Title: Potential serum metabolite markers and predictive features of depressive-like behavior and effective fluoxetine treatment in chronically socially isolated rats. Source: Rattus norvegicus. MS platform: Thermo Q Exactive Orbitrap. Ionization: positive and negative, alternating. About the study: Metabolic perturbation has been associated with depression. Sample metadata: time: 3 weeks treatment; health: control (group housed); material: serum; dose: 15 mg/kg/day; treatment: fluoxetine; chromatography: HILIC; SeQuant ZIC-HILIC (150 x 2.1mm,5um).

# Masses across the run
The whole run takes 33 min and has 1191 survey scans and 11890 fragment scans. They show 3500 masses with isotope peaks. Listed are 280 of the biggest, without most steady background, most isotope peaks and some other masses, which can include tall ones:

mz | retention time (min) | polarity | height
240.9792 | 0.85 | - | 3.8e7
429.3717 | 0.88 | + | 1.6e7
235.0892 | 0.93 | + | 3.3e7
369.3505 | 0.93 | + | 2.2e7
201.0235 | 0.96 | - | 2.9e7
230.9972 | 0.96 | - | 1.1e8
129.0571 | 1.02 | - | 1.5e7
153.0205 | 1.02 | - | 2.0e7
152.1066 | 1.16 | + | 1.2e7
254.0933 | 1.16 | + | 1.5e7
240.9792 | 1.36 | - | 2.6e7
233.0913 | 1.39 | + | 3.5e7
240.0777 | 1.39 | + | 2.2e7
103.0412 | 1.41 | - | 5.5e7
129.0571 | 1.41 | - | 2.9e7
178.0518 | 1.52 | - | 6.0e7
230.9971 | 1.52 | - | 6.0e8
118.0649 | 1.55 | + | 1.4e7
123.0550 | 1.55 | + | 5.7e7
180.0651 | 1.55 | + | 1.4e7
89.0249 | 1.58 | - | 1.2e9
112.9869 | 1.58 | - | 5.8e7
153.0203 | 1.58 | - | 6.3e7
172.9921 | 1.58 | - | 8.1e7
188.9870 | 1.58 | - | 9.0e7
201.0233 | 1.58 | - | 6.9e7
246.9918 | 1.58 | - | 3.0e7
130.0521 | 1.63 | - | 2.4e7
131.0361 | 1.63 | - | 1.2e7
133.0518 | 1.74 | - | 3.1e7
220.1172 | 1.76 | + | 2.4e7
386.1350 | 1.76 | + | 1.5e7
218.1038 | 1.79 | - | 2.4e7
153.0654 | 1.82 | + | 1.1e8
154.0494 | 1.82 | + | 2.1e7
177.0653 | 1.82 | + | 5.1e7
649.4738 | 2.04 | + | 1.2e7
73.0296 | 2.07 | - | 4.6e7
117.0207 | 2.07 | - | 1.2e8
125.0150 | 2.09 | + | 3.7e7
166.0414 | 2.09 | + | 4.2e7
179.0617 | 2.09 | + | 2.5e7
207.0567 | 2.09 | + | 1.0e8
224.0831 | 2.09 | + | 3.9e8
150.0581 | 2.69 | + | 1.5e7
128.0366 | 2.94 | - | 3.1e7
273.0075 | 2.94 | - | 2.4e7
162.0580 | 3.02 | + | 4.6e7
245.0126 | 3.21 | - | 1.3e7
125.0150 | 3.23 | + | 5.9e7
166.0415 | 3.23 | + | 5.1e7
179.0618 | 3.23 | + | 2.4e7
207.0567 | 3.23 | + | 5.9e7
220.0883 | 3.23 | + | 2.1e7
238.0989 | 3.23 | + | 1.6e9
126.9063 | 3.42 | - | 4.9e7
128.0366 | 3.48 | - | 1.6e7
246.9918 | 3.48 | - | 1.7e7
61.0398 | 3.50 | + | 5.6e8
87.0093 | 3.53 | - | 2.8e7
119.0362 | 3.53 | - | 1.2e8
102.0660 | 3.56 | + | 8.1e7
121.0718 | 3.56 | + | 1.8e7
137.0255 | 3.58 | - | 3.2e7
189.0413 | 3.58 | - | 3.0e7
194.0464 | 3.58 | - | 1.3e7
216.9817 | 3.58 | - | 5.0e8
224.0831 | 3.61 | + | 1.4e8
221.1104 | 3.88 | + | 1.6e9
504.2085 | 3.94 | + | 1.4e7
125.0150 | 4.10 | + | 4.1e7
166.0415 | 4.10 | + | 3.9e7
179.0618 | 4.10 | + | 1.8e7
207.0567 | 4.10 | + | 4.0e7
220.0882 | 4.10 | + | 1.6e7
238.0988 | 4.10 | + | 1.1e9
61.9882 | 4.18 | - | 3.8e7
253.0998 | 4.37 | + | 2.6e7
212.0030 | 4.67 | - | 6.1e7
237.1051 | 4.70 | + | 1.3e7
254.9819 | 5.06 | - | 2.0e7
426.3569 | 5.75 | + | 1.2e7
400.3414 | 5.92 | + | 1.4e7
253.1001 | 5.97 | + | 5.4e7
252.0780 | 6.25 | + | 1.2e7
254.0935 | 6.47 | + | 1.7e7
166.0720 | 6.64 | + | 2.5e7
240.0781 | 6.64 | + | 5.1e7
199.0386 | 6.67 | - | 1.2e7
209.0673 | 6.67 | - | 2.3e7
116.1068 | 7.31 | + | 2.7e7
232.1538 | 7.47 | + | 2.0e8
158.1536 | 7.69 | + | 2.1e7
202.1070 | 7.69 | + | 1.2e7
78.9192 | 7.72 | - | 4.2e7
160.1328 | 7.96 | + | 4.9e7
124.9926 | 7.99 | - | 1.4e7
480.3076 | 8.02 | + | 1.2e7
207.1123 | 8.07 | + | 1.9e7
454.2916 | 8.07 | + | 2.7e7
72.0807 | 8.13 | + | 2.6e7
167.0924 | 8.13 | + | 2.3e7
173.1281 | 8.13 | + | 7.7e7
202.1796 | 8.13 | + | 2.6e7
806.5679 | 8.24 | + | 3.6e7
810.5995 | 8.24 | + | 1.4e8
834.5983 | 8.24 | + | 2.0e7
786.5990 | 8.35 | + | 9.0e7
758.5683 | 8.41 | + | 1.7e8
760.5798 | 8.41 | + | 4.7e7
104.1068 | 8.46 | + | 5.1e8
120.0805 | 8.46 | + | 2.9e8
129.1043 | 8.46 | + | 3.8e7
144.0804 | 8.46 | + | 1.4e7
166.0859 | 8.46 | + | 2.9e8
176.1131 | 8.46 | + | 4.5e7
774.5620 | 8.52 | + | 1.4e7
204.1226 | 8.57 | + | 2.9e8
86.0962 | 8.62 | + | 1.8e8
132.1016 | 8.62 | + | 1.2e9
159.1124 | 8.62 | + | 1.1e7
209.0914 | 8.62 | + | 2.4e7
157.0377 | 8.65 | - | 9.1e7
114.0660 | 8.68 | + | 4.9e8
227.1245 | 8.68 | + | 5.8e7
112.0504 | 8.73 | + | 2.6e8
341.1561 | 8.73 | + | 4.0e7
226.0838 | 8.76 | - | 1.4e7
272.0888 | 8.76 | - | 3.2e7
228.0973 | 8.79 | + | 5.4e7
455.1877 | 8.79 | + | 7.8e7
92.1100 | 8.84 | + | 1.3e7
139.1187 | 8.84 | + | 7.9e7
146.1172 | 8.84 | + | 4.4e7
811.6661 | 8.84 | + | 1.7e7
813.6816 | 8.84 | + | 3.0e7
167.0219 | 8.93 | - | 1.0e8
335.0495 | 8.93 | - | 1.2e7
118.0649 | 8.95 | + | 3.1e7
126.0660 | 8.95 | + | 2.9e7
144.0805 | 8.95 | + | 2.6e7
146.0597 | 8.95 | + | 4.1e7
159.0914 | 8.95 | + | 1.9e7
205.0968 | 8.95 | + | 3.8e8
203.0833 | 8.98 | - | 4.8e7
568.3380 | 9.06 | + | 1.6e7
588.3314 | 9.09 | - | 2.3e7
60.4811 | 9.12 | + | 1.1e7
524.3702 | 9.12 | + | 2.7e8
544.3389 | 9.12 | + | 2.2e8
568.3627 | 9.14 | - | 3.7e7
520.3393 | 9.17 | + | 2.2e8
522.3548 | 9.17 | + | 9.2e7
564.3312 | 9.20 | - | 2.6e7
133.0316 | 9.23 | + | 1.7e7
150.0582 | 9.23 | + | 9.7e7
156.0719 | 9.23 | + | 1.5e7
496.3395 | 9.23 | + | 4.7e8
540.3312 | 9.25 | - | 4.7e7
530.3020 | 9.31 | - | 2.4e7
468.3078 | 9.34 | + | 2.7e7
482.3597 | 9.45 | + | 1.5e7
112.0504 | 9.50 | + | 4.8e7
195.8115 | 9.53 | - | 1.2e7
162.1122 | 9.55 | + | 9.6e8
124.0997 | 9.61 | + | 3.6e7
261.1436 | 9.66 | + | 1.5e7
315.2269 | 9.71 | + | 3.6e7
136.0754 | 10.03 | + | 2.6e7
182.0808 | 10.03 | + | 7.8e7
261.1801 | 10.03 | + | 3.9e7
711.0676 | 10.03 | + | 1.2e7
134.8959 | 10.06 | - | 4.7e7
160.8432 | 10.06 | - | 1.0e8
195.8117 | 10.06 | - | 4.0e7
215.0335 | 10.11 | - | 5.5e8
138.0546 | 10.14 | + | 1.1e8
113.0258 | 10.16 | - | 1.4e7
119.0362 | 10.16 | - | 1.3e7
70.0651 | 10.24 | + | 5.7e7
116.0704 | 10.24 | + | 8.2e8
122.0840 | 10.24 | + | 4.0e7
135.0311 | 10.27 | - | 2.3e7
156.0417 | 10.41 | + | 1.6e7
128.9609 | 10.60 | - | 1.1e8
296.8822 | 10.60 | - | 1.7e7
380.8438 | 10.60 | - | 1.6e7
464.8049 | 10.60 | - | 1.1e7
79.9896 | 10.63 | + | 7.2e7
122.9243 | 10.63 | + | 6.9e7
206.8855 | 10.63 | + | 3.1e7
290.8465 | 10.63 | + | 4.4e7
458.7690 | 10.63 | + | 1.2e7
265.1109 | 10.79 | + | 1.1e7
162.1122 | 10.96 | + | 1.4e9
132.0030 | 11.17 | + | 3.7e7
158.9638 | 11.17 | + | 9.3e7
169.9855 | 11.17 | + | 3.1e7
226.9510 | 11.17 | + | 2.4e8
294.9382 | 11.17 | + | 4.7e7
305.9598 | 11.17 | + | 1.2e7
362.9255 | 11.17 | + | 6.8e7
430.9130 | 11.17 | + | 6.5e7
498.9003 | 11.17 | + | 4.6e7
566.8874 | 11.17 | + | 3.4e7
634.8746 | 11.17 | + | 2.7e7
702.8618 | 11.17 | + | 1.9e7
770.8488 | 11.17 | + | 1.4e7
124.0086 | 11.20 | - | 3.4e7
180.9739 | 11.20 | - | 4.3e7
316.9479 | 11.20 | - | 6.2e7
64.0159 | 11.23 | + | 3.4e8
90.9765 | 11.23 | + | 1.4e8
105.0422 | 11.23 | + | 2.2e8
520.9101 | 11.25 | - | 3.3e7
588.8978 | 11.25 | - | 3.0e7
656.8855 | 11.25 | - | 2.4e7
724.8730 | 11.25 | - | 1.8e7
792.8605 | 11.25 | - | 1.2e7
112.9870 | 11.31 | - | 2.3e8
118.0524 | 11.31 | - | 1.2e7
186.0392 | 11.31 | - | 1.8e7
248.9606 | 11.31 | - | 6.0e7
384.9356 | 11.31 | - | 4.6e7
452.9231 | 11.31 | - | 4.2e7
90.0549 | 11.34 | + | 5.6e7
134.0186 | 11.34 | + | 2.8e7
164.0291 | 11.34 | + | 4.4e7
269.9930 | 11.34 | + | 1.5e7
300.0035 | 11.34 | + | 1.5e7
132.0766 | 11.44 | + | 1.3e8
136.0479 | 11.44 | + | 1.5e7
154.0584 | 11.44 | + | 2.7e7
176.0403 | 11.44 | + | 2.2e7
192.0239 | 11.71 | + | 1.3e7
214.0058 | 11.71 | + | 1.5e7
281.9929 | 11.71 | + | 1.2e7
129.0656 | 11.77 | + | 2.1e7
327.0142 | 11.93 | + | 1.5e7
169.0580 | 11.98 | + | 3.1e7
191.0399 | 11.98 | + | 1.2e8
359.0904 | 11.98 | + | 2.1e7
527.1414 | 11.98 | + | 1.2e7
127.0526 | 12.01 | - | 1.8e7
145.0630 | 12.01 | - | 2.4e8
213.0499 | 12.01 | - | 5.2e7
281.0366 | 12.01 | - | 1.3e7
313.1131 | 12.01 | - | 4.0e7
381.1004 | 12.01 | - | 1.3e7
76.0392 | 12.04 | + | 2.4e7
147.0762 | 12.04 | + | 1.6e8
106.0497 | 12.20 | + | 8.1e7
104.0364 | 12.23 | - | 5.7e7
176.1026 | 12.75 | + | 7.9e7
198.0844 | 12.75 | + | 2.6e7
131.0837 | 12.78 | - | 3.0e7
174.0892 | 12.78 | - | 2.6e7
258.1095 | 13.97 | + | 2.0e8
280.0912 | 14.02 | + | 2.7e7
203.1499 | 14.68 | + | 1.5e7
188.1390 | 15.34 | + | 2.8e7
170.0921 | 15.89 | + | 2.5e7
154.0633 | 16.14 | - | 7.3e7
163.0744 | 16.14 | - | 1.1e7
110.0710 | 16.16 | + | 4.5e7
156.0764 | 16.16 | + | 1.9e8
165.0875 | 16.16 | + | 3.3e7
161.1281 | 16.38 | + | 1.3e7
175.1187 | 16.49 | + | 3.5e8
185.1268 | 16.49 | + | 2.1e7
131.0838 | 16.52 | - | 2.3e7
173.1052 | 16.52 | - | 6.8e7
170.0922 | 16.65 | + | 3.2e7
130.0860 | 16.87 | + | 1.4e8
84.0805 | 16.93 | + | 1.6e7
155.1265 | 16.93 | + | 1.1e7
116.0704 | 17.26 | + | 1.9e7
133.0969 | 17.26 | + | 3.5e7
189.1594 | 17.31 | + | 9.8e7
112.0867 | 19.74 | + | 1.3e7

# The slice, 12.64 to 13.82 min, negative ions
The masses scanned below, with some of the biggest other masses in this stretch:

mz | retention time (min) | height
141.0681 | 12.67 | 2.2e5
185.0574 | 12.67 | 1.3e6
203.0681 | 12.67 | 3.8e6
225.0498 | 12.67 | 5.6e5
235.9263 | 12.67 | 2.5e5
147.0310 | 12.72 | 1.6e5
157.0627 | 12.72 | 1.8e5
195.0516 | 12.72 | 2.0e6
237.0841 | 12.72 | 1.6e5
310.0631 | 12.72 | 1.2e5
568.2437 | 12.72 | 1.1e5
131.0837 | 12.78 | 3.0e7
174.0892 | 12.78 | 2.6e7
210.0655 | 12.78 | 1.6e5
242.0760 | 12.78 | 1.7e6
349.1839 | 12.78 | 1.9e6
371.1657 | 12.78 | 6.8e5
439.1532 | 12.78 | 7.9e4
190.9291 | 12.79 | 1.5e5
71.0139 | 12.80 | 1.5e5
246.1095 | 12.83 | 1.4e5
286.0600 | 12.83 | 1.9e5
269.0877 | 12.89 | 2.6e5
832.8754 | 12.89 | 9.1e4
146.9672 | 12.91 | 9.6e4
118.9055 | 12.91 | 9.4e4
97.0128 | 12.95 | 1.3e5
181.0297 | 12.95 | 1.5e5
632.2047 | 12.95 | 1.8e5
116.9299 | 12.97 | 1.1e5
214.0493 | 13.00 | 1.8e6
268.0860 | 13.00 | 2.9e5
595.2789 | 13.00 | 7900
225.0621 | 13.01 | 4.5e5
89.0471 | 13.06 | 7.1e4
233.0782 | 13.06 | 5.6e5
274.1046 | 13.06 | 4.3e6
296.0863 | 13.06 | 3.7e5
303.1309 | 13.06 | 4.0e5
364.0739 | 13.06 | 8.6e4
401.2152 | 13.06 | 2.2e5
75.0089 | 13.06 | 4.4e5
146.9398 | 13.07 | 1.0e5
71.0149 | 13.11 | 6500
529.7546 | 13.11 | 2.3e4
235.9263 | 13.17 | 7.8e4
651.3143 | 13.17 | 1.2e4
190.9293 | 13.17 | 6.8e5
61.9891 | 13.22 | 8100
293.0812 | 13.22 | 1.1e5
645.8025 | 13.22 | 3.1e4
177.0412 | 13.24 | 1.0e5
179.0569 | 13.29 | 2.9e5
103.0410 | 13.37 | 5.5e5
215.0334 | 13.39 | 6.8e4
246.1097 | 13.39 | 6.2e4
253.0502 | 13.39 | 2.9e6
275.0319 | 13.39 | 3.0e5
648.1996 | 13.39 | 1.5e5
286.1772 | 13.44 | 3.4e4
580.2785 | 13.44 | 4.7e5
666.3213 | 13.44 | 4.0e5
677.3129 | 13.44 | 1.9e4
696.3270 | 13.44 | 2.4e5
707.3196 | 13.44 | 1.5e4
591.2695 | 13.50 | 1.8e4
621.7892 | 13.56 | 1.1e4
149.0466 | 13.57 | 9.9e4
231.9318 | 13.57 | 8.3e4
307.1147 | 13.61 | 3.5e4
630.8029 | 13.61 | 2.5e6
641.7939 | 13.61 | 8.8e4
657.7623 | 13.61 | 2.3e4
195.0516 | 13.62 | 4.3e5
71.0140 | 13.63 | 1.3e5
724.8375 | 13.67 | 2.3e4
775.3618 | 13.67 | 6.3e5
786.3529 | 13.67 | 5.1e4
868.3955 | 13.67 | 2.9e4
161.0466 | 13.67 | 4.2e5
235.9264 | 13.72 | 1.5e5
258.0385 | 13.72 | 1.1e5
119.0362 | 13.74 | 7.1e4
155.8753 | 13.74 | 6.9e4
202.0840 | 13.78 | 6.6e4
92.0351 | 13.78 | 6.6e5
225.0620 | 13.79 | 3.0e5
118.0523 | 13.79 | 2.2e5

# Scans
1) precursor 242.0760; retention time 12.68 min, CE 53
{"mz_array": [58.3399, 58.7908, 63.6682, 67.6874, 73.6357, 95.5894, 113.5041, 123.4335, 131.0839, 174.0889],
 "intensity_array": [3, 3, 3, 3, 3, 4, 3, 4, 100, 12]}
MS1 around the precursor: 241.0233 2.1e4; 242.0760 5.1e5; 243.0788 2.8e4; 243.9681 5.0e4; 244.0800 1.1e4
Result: Ion formula probably C7H13N3NaO5-. Another ion of the same compound would help confirm this. (p = 0.67)

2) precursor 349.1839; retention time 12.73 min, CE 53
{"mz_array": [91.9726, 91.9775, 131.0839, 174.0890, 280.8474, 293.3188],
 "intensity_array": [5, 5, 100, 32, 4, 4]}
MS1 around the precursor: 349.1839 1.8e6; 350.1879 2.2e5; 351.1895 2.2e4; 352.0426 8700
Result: Composition C12H25N6O6-; not identified further. This scan alone may not settle the call. (p = 0.98)

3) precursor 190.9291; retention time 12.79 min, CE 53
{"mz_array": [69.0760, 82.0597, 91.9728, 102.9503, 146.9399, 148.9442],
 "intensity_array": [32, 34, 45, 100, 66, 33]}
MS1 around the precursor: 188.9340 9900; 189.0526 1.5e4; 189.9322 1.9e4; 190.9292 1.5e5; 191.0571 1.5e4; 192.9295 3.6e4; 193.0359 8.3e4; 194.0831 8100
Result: Likely inorganic or metal-containing ion. (p = 0.80)

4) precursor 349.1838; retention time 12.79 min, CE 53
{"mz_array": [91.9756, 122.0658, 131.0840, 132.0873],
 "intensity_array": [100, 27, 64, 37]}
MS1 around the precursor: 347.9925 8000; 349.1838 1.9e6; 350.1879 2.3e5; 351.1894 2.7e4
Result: Composition C12H25N6O6-; not identified further. This scan alone may not settle the call.

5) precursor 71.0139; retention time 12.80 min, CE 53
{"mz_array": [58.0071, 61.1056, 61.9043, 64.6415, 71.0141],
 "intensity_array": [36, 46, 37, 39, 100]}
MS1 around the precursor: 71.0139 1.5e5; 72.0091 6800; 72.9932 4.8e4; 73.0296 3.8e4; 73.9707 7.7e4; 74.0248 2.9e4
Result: Ion formula probably C3H3O2-. Possibly formed in the source.

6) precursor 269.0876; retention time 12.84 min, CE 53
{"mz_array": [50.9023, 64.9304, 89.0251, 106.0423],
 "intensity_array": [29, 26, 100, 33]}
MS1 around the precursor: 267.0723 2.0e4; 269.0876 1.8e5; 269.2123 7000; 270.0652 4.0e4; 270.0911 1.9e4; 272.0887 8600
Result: Losses from the precursor: C6H12O6 to 89.0251. Ion formula probably C9H18NO6S-. What was isolated is the M+1 isotope of that ion. (p = 0.52)

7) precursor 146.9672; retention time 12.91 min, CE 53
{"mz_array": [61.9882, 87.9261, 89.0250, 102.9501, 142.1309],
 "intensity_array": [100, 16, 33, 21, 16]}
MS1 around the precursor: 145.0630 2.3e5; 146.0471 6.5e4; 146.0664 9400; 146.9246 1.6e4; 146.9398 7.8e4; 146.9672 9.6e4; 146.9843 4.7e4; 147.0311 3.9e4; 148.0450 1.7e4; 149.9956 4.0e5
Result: Likely inorganic or metal-containing ion. (p = 0.80) The spectrum may be mixed.

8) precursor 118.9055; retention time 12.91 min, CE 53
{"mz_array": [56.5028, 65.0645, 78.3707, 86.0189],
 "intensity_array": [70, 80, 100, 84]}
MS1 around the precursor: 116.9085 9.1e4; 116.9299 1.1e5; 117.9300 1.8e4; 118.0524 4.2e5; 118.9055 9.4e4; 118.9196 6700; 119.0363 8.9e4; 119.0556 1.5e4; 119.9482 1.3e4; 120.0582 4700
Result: Likely inorganic or metal-containing ion. This scan alone may not settle the call. (p = 0.78) The spectrum may be mixed.

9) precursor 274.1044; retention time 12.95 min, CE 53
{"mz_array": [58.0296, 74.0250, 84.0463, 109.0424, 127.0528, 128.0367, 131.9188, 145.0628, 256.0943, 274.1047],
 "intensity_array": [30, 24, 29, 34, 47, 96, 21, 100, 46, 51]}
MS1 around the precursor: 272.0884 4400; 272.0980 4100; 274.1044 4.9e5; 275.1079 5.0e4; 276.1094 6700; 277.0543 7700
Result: Losses from the precursor: H2O to 256.0943, C5H7NO3 to 145.0628. Ion C10H16N3O6-, likely [M-H]- of C10H17N3O6; structure open. (p = 0.85). Likely class: Carboxylic acids and derivatives. This scan alone may not settle the call.
Candidates for C10H17N3O6 [M-H]-, with the chance of each:
0.28 gamma-Glutamylglutamine, NC(=O)CCC(NC(=O)CCC(N)C(=O)O)C(=O)O
0.72 something else

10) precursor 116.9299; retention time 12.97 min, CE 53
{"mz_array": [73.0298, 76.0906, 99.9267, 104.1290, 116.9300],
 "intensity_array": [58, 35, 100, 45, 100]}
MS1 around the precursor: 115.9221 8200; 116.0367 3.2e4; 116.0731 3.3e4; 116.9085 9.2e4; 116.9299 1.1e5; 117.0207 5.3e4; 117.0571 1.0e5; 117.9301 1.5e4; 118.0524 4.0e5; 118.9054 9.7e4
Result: Likely inorganic or metal-containing ion. This scan alone may not settle the call. (p = 0.78) The spectrum may be mixed.

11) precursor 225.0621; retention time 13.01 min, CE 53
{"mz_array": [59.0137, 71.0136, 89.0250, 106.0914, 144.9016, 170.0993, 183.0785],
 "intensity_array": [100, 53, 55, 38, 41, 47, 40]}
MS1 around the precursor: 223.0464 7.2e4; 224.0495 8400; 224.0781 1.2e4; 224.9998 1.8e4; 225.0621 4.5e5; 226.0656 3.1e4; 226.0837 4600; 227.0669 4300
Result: Ion formula probably C8H9N4O4-. Another ion of the same compound would help confirm this. (p = 0.86)

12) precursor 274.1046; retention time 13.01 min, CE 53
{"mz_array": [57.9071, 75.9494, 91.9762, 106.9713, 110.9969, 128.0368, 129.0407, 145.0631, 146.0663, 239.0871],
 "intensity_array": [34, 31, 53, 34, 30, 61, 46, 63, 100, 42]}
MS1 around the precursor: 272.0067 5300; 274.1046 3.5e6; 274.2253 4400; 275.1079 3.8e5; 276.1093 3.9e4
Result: Losses from the precursor: C5H7NO3 to 145.0631. Ion formula probably C10H16N3O6-. This scan alone may not settle the call.

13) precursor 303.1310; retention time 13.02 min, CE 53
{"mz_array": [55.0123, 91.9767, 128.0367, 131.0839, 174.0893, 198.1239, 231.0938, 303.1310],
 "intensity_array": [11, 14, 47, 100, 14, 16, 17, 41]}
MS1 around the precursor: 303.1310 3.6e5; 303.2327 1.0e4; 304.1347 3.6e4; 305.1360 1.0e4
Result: Losses from the precursor: C5H7NO3 to 174.0893. Ion formula probably C11H19N4O6-. This scan alone may not settle the call. (p = 0.70).
Candidates for C11H20N4O6 [M-H]-, with the chance of each:
0.27 gamma-glutamylcitrulline, NC(=O)NCCCC(NC(=O)CCC(N)C(=O)O)C(=O)O
0.03 nopaline, N=C(NCCCC(N)C(=O)O)NC(CCC(=O)O)C(=O)O
0.70 something else

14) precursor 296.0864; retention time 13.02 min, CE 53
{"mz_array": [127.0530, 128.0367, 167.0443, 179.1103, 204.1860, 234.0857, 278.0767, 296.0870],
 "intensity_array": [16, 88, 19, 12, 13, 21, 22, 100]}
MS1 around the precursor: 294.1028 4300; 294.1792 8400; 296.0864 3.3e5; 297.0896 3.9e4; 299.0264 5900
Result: Elutes with scan 9, and the two masses fit one molecule, C10H17N3O6, as [M-H]- there and [M+Na-2H]- here. That would make the ion C10H15N3NaO6-.

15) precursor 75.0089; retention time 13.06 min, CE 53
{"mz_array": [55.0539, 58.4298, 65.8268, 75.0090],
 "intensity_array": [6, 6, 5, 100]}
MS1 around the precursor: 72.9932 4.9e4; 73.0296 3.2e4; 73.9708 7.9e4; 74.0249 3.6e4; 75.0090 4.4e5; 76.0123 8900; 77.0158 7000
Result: Composition C2H3O3-; not identified further. This scan alone may not settle the call.

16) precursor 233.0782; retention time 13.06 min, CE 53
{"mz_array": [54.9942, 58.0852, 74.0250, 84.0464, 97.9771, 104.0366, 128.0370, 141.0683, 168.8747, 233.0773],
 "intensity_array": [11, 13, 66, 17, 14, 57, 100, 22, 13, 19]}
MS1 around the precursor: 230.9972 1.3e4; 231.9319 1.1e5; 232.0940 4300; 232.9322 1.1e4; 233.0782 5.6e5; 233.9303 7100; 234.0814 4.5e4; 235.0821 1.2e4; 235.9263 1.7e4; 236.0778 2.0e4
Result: Losses from the precursor: C5H7NO3 to 104.0366. Fragment formulas: 141.0683 C6H9N2O2-, 104.0366 C3H6NO3-, 84.0464 C4H6NO-, 74.0250 C2H4NO2-. Composition C8H13N2O6-; not identified further. (p = 0.99) Likely class: Carboxylic acids and derivatives.

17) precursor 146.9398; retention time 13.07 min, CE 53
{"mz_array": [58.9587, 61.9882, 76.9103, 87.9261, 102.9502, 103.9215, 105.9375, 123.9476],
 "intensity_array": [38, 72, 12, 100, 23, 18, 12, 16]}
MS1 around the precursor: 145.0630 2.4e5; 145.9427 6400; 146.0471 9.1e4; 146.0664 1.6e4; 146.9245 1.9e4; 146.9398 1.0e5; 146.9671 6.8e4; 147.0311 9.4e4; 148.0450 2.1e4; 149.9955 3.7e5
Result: Likely inorganic or metal-containing ion. (p = 0.80) The spectrum may be mixed.

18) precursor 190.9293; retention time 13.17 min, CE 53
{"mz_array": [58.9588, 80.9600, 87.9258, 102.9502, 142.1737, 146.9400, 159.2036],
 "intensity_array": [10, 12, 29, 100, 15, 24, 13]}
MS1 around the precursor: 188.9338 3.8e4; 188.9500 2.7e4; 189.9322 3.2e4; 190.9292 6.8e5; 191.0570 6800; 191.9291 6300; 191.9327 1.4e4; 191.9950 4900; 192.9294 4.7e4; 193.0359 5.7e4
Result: Likely inorganic or metal-containing ion. (p = 0.80)

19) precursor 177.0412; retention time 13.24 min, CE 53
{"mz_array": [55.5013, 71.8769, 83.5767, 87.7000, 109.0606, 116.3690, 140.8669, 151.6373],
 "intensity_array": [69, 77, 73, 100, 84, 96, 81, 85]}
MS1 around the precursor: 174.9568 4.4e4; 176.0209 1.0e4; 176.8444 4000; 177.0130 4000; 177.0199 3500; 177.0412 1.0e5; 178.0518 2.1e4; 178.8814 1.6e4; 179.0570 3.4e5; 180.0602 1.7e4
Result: Ion formula probably C7H5N4O2-. Much of the strong signal is not assigned to this ion.

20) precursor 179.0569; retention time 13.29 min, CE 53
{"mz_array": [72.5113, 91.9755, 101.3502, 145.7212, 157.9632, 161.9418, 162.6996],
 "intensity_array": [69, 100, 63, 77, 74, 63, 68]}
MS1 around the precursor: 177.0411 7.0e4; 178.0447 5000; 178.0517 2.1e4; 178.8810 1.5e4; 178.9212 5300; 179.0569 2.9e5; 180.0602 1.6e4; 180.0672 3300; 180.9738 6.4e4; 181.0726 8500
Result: Composition C7H7N4O2-; not identified further. This scan alone may not settle the call. Much of the strong signal is not assigned to this ion.

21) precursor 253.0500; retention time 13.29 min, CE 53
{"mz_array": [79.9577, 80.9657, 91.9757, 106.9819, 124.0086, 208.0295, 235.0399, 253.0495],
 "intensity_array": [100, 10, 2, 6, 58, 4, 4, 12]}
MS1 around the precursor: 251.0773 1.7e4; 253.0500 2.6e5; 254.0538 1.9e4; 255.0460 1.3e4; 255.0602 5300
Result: Reads as calcium adduct ion (CaC9H13N2O4-). (p = 0.68)

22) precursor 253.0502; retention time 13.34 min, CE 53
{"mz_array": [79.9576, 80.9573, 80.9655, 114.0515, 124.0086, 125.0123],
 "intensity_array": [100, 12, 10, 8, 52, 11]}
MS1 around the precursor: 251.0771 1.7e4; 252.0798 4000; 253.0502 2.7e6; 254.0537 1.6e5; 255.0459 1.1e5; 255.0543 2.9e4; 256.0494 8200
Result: Reads as calcium adduct ion (CaC9H13N2O4-). (p = 0.68)

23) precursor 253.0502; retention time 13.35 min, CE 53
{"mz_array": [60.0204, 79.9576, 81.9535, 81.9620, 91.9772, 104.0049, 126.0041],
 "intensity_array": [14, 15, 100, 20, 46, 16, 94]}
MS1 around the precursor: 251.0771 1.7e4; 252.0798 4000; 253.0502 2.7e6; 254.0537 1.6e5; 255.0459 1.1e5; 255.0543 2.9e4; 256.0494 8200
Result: Likely inorganic or metal-containing ion. (p = 0.80)

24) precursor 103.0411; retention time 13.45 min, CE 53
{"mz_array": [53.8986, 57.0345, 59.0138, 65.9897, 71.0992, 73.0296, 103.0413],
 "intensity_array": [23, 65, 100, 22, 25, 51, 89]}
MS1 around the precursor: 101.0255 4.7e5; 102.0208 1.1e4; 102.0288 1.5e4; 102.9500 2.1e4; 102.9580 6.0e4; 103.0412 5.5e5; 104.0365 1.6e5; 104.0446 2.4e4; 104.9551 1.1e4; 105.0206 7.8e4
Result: No formula scored well. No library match.

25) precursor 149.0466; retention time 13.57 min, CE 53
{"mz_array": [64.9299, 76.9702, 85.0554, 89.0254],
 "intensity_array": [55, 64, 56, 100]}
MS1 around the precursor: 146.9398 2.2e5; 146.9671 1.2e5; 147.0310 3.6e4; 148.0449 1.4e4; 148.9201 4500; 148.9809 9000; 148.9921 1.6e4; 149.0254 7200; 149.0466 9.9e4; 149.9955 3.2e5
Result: Ion formula probably C6H5N4O-. Much of the strong signal is not assigned to this ion.

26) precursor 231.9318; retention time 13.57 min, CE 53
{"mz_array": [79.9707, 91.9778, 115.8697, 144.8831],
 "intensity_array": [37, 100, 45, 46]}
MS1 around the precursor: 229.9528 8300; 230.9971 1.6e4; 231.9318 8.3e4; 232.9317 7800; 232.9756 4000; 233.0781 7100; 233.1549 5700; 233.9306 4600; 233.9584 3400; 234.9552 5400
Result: Likely inorganic or metal-containing ion. (p = 0.65)

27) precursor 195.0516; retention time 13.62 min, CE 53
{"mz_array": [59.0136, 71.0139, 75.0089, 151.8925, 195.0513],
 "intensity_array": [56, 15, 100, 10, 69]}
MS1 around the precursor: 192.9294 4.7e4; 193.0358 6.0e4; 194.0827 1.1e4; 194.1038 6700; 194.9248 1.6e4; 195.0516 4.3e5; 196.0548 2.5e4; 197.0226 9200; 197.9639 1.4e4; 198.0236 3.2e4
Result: Assigned product ions: 75.0089 C2H3O3-, 71.0139 C3H3O2-, 59.0136 C2H3O2-. Composition C6H11O7-; not identified further. (p = 0.92)

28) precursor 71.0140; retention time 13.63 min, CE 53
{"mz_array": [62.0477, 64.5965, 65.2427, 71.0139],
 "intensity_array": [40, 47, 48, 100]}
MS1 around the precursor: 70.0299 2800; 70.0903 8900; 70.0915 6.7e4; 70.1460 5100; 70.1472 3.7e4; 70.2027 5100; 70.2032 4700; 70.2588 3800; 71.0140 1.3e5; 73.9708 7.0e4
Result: Ion formula probably C3H3O2-. Another ion of the same compound would help confirm this. Much of the strong signal is not assigned to this ion.

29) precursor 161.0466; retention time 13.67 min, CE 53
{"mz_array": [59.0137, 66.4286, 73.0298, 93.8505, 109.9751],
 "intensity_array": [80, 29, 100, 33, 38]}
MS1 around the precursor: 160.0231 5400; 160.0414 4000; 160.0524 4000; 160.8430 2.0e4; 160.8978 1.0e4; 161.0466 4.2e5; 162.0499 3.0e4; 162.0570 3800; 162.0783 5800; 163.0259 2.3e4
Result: Ion formula probably C7H5N4O-. Much of the strong signal is not assigned to this ion.

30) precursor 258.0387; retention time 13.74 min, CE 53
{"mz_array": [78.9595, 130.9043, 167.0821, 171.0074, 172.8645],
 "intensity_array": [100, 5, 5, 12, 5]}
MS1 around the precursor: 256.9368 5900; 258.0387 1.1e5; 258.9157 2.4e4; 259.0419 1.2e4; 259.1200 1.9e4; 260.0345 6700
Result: Fragments: 171.0074 C3H8O6P-, 78.9595 O3P-. Ion formula probably C6H13NO8P-. (p = 0.52)

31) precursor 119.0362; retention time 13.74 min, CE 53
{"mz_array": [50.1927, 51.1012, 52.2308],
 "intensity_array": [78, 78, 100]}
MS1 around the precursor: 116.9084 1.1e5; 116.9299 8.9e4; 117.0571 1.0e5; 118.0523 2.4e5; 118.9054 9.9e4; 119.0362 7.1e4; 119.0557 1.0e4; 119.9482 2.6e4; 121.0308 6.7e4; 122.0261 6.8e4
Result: Ion formula probably C5H3N4-. Another ion of the same compound would help confirm this. Much of the strong signal is not assigned to this ion. The spectrum may be mixed.

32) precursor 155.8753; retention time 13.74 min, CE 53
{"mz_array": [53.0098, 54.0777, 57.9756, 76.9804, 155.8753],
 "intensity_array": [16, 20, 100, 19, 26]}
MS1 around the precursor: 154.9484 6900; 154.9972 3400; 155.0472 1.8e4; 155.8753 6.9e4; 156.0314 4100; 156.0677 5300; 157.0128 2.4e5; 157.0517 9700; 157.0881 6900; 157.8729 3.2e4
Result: Likely inorganic or metal-containing ion. (p = 0.65)

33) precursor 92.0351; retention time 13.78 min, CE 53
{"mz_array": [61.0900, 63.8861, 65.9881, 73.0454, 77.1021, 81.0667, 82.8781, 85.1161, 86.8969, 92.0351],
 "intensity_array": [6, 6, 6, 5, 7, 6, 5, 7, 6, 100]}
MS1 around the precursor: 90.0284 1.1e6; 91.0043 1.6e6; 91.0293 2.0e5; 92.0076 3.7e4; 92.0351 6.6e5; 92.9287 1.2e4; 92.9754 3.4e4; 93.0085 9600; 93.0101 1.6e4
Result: Composition C2H6NO3-; not identified further. This scan alone may not settle the call.

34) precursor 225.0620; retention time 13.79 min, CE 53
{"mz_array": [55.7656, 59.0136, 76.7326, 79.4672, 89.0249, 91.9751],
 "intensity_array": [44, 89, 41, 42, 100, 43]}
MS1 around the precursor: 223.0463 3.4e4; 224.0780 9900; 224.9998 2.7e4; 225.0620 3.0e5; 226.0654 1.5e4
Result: Ion formula probably C8H9N4O4-. Another ion of the same compound would help confirm this. (p = 0.68)

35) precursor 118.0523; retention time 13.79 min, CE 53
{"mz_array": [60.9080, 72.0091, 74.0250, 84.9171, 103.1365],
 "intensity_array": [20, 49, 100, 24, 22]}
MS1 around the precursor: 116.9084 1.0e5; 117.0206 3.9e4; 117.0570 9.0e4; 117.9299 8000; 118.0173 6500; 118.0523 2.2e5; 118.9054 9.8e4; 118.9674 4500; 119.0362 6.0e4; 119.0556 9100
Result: No formula scored well. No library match.

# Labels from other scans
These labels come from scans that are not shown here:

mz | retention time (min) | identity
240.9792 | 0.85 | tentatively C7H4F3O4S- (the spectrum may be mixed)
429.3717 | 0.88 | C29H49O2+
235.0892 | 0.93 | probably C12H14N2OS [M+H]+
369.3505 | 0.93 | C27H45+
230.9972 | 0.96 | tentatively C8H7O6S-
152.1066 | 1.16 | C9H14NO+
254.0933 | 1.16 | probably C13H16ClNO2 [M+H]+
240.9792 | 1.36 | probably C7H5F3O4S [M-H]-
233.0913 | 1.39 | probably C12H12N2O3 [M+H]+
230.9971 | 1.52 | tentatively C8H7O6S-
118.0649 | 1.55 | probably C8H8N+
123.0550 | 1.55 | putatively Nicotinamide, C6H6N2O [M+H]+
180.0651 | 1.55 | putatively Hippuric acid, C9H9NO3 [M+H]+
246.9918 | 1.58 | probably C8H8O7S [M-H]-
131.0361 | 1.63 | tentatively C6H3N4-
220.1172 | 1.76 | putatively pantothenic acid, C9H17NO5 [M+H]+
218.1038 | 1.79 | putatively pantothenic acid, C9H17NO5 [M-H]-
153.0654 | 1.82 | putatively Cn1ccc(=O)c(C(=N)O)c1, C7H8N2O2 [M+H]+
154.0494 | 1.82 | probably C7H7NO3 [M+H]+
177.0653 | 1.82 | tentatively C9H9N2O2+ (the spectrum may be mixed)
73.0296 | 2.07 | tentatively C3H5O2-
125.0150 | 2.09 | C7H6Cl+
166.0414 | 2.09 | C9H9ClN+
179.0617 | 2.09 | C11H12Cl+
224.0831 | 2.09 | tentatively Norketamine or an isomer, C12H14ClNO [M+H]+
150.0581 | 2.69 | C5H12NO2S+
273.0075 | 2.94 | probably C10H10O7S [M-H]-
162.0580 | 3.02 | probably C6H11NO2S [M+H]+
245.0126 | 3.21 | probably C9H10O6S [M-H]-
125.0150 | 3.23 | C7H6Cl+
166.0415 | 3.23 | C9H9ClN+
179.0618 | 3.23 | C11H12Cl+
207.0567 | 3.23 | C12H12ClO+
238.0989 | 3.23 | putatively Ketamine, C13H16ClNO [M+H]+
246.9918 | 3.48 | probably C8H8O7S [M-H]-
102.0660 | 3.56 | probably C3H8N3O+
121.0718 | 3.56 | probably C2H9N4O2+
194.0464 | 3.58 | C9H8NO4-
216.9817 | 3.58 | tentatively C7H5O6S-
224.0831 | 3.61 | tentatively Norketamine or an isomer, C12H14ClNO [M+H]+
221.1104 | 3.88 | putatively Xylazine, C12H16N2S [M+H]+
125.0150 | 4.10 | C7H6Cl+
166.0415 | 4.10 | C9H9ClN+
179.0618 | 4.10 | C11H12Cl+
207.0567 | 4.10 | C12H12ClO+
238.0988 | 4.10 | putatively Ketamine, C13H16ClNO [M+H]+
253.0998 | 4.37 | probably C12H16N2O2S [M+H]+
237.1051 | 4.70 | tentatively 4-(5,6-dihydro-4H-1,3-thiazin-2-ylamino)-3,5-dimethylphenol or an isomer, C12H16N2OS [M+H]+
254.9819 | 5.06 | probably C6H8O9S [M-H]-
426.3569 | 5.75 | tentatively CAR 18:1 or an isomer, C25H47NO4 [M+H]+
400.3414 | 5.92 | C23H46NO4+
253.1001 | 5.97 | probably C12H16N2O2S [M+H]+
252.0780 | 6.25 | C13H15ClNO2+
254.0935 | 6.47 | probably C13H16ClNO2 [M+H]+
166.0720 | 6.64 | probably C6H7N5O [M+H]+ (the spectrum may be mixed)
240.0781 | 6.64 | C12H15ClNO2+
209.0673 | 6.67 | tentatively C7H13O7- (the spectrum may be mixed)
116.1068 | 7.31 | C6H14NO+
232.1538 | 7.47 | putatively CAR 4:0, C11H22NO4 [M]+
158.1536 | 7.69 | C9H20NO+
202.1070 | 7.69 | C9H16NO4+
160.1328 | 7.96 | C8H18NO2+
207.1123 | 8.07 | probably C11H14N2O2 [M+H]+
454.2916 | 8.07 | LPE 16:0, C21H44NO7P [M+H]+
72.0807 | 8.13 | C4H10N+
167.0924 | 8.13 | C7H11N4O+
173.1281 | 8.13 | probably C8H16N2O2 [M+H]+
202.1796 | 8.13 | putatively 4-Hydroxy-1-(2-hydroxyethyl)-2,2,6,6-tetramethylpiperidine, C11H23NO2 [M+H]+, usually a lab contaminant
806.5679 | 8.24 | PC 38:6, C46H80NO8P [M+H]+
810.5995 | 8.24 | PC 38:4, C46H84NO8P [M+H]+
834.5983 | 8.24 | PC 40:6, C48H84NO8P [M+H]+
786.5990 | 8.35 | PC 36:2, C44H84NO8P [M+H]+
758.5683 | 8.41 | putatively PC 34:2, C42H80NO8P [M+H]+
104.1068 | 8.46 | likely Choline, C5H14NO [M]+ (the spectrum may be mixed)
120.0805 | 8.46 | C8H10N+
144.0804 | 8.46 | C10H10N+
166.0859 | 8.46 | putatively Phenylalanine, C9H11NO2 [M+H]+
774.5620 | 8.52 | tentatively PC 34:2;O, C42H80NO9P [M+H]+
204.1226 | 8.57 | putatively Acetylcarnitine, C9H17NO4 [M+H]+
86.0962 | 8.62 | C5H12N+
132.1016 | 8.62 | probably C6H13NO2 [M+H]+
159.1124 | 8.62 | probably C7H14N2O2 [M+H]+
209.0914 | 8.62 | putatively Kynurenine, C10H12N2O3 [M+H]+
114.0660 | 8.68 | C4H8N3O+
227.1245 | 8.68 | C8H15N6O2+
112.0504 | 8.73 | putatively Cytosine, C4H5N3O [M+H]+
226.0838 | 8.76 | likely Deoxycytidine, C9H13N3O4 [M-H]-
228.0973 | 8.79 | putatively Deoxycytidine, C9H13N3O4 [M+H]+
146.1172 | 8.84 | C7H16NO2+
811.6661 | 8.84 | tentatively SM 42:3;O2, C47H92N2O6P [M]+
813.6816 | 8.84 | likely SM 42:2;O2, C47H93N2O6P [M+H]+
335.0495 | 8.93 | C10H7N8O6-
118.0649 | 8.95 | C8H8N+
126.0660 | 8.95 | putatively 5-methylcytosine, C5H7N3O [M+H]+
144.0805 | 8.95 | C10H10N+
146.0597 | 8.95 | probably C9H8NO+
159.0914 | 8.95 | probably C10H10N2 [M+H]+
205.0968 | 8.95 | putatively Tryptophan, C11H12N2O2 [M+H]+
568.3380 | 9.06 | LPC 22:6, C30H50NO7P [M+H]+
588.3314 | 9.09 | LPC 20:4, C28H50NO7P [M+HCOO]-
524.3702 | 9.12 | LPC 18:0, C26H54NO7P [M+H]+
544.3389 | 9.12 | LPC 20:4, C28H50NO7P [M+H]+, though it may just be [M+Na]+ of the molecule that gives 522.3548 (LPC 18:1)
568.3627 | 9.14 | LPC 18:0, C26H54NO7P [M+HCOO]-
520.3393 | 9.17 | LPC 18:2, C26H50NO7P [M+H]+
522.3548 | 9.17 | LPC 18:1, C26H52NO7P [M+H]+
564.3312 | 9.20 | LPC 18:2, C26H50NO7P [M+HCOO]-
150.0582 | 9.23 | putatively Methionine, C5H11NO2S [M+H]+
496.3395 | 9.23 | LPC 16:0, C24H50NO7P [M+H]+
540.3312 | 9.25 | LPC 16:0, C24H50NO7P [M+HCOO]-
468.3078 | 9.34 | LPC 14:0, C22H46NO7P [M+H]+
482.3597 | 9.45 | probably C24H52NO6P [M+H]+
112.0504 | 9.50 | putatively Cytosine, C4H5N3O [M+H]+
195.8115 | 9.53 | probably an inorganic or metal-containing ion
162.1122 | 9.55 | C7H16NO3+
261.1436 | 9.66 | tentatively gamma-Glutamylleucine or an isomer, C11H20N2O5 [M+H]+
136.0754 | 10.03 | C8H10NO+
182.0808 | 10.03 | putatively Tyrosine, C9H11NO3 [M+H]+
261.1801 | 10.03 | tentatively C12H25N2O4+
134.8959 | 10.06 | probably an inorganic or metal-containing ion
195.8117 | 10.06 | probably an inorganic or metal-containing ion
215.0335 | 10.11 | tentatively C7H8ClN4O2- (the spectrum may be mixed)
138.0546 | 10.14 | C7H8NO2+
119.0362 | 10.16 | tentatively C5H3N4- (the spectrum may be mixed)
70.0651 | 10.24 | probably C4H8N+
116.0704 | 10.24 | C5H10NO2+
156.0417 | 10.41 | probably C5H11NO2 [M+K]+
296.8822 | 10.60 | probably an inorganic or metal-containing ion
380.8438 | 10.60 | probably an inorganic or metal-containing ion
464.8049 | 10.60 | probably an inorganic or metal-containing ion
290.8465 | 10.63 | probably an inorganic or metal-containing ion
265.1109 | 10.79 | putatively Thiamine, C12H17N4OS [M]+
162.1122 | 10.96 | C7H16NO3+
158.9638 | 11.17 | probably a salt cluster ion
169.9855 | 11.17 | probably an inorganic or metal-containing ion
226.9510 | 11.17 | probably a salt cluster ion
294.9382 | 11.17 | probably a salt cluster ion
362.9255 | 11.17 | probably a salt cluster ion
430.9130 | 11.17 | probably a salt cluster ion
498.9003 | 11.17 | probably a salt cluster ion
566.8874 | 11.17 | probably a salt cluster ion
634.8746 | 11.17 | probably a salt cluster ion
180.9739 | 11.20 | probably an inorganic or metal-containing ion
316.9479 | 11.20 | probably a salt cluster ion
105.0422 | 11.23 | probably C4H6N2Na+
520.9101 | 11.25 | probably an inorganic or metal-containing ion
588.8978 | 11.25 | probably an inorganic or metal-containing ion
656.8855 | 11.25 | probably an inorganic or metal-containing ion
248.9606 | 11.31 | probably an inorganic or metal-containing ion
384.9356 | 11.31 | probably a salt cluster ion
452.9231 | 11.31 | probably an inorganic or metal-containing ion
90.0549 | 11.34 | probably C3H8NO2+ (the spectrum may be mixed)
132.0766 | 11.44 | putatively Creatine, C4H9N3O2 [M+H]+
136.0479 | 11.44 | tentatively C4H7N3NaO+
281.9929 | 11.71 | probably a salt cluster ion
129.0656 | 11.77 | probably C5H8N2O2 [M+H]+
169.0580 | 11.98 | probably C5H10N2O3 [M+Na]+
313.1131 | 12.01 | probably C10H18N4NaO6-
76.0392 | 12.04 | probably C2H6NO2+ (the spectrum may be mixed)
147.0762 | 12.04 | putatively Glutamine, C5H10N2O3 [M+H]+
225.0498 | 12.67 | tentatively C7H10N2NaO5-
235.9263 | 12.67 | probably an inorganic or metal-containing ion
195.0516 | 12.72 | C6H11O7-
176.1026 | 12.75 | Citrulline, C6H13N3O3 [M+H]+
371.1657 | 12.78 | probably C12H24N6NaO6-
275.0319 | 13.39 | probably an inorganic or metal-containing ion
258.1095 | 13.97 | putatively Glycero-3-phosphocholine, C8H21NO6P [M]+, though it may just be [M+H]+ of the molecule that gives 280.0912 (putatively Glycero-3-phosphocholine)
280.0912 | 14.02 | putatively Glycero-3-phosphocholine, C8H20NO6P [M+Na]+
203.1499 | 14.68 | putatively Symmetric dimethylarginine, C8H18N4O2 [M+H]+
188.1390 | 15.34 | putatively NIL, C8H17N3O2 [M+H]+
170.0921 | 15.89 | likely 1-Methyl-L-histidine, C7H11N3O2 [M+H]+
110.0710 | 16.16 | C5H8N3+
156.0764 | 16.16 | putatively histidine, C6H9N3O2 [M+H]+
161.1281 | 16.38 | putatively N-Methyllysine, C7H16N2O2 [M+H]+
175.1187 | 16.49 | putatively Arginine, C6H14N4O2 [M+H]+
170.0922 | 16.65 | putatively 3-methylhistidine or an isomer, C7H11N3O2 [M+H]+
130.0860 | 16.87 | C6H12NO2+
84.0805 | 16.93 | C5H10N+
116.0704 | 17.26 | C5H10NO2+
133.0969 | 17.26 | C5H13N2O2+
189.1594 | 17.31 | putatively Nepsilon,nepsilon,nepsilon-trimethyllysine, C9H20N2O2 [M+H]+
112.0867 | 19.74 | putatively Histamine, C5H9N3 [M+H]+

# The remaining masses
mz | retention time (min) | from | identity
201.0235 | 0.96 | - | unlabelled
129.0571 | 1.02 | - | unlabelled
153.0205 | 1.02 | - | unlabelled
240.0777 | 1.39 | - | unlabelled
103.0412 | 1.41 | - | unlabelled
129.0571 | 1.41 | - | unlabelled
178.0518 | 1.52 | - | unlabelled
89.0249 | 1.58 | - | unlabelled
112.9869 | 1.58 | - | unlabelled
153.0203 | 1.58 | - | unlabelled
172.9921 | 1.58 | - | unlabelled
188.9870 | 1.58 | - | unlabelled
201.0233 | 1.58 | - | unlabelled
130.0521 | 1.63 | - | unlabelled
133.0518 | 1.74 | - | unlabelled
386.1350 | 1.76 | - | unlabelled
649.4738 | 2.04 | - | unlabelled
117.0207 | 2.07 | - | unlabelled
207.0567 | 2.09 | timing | probably [M+H-NH3]+ of the molecule that gives 224.0831 (tentatively Norketamine or an isomer)
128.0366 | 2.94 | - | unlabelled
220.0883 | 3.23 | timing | probably [M+H-H2O]+ of the molecule that gives 238.0989 (putatively Ketamine)
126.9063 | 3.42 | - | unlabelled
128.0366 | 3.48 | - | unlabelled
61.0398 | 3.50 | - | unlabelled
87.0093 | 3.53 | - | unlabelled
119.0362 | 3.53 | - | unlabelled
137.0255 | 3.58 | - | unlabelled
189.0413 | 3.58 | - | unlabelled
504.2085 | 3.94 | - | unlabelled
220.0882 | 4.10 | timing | probably [M+H-H2O]+ of the molecule that gives 238.0988 (putatively Ketamine)
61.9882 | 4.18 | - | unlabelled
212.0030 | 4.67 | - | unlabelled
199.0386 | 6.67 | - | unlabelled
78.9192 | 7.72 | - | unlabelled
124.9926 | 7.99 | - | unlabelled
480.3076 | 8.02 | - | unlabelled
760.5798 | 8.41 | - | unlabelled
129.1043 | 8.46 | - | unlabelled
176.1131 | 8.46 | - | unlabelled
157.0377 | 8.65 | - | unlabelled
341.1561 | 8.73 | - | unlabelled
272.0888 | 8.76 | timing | probably [M+HCOO]- of the molecule that gives 226.0838 (likely Deoxycytidine)
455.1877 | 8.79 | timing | probably [2M+H]+ of the molecule that gives 228.0973 (putatively Deoxycytidine)
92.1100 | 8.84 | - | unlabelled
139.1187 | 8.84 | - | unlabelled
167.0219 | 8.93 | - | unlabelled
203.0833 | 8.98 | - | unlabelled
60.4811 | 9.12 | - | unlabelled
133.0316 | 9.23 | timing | probably [M+H-NH3]+ of the molecule that gives 150.0582 (putatively Methionine)
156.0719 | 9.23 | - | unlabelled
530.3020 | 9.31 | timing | probably [M+Cl]- of the molecule that gives 540.3312 (LPC 16:0)
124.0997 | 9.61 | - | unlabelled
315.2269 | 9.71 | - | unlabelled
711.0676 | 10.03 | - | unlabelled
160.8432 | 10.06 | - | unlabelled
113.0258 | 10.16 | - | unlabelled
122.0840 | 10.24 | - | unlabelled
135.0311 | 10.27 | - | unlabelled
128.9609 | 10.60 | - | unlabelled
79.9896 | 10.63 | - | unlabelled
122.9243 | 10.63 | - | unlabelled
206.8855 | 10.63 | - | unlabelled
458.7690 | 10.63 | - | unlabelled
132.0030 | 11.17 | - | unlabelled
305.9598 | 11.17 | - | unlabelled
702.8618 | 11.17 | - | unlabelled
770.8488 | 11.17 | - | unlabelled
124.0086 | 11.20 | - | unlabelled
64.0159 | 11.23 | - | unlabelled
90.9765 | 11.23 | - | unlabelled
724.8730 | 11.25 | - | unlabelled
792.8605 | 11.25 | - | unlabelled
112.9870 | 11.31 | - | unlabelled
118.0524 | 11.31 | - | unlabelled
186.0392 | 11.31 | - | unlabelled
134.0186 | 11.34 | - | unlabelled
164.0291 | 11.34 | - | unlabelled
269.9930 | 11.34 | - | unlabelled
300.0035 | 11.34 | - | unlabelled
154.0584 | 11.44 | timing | probably [M+Na]+ of the molecule that gives 132.0766 (putatively Creatine)
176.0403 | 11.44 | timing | probably [M+2Na-H]+ of the molecule that gives 132.0766 (putatively Creatine)
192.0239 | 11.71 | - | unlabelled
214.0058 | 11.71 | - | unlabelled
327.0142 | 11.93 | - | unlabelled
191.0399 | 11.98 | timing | probably [M+2Na-H]+ of the molecule that gives 169.0580 (C5H10N2O3)
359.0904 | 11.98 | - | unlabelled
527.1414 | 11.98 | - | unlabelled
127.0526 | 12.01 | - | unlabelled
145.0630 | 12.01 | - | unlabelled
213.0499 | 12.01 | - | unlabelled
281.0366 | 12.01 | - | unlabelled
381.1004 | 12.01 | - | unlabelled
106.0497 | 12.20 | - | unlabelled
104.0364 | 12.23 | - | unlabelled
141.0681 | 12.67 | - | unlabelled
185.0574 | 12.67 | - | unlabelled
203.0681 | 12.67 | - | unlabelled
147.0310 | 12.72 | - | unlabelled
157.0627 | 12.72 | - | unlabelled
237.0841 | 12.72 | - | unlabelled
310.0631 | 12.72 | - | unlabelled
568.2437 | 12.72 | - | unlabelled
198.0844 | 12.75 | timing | probably [M+Na]+ of the molecule that gives 176.1026 (Citrulline)
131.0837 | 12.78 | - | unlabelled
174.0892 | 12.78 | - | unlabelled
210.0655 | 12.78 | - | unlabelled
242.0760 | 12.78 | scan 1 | tentatively C7H13N3NaO5-
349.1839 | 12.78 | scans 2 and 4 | probably C12H25N6O6-
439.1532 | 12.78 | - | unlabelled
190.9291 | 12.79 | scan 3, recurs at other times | probably an inorganic or metal-containing ion (perhaps background, or a peak's tail)
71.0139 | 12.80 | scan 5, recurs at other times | tentatively C3H3O2- (perhaps background, or a peak's tail)
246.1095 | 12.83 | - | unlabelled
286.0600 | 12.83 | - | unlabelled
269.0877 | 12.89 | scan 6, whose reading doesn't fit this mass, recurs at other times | unlabelled (perhaps background, or a peak's tail)
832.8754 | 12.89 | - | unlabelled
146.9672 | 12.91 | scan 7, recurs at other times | probably an inorganic or metal-containing ion (perhaps background, or a peak's tail)
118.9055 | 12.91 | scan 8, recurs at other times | probably an inorganic or metal-containing ion (perhaps background, or a peak's tail)
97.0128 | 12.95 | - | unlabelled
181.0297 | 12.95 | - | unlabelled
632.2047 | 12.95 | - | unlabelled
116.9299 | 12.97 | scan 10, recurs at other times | probably an inorganic or metal-containing ion (perhaps background, or a peak's tail)
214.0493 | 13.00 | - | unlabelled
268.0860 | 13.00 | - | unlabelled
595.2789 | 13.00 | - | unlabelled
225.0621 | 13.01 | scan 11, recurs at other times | tentatively C8H9N4O4- (perhaps background, or a peak's tail)
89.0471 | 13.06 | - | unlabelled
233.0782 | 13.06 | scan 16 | C8H13N2O6-
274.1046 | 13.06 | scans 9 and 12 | probably C10H17N3O6 [M-H]-
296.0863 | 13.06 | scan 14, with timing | probably [M+Na-2H]- of the molecule that gives 274.1046 (C10H17N3O6)
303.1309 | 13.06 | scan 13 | tentatively C11H19N4O6-
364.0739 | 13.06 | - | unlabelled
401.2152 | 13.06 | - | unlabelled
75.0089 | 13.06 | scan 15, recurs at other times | probably C2H3O3- (perhaps background, or a peak's tail)
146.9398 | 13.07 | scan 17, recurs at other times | probably an inorganic or metal-containing ion (perhaps background, or a peak's tail)
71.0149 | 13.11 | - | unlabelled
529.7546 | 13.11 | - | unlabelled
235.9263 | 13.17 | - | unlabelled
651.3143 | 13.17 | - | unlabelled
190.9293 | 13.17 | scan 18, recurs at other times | probably an inorganic or metal-containing ion (perhaps background, or a peak's tail)
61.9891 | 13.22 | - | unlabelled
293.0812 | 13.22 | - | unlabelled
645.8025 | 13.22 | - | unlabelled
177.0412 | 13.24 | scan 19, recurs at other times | tentatively C7H5N4O2- (the spectrum may be mixed) (perhaps background, or a peak's tail)
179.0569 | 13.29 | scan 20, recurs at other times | probably C7H7N4O2- (the spectrum may be mixed) (perhaps background, or a peak's tail)
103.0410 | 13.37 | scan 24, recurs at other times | unlabelled (perhaps background, or a peak's tail)
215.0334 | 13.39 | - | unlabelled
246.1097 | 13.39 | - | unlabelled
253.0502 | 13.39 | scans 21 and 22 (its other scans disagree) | probably a calcium adduct ion
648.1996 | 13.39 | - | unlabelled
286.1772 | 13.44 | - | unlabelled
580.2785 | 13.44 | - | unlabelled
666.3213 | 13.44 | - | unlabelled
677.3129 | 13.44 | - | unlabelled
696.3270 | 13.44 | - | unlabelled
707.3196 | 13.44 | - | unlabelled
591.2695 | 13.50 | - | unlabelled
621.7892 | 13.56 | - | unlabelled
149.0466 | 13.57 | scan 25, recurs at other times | tentatively C6H5N4O- (the spectrum may be mixed) (perhaps background, or a peak's tail)
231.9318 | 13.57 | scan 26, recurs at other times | probably an inorganic or metal-containing ion (perhaps background, or a peak's tail)
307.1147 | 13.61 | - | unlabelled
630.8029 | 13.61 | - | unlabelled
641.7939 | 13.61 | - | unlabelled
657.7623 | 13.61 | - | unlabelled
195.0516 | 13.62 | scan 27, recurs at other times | C6H11O7- (perhaps background, or a peak's tail)
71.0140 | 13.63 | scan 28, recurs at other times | tentatively C3H3O2- (the spectrum may be mixed) (perhaps background, or a peak's tail)
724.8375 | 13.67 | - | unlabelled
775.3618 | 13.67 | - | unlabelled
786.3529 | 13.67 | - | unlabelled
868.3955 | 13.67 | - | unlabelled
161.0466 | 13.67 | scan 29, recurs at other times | tentatively C7H5N4O- (the spectrum may be mixed) (perhaps background, or a peak's tail)
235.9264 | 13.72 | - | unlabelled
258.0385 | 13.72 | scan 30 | tentatively C6H13NO8P-
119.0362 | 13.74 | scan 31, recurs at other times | tentatively C5H3N4- (the spectrum may be mixed) (perhaps background, or a peak's tail)
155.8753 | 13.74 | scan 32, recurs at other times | probably an inorganic or metal-containing ion (perhaps background, or a peak's tail)
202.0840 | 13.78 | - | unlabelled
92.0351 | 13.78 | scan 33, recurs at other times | probably C2H6NO3- (perhaps background, or a peak's tail)
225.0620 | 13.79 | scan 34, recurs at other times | tentatively C8H9N4O4- (perhaps background, or a peak's tail)
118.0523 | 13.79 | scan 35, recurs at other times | unlabelled (perhaps background, or a peak's tail)
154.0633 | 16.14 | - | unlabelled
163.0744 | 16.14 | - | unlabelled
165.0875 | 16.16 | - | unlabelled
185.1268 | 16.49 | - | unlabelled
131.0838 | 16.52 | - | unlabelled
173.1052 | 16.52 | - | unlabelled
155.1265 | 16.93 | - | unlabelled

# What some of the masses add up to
- At 2.09 min, 2 masses probably come from one molecule, tentatively Norketamine or an isomer (C12H14ClNO): 224.0831 [M+H]+ and 207.0567 [M+H-NH3]+.
- At 3.23 min, 2 masses probably come from one molecule, putatively Ketamine (C13H16ClNO): 238.0989 [M+H]+ and 220.0883 [M+H-H2O]+.
- At 4.10 min, 2 masses probably come from one molecule, putatively Ketamine (C13H16ClNO): 238.0988 [M+H]+ and 220.0882 [M+H-H2O]+.
- At 8.76 min, 2 masses probably come from one molecule, likely Deoxycytidine (C9H13N3O4): 226.0838 [M-H]- and 272.0888 [M+HCOO]-.
- At 8.79 min, 2 masses probably come from one molecule, putatively Deoxycytidine (C9H13N3O4): 228.0973 [M+H]+ and 455.1877 [2M+H]+.
- At 9.23 min, 2 masses probably come from one molecule, putatively Methionine (C5H11NO2S): 150.0582 [M+H]+ and 133.0316 [M+H-NH3]+.
- At 9.25 min, 2 masses probably come from one molecule, LPC 16:0 (C24H50NO7P): 540.3312 [M+HCOO]- and 530.3020 [M+Cl]-.
- At 11.44 min, 3 masses probably come from one molecule, putatively Creatine (C4H9N3O2): 132.0766 [M+H]+, 154.0584 [M+Na]+ and 176.0403 [M+2Na-H]+.
- At 11.98 min, 2 masses probably come from one molecule, C5H10N2O3: 169.0580 [M+Na]+ and 191.0399 [M+2Na-H]+.
- At 12.75 min, 2 masses probably come from one molecule, Citrulline (C6H13N3O3): 176.1026 [M+H]+ and 198.0844 [M+Na]+.
- At 13.06 min, 2 masses probably come from one molecule, C10H17N3O6: 274.1046 [M-H]- and 296.0863 [M+Na-2H]-.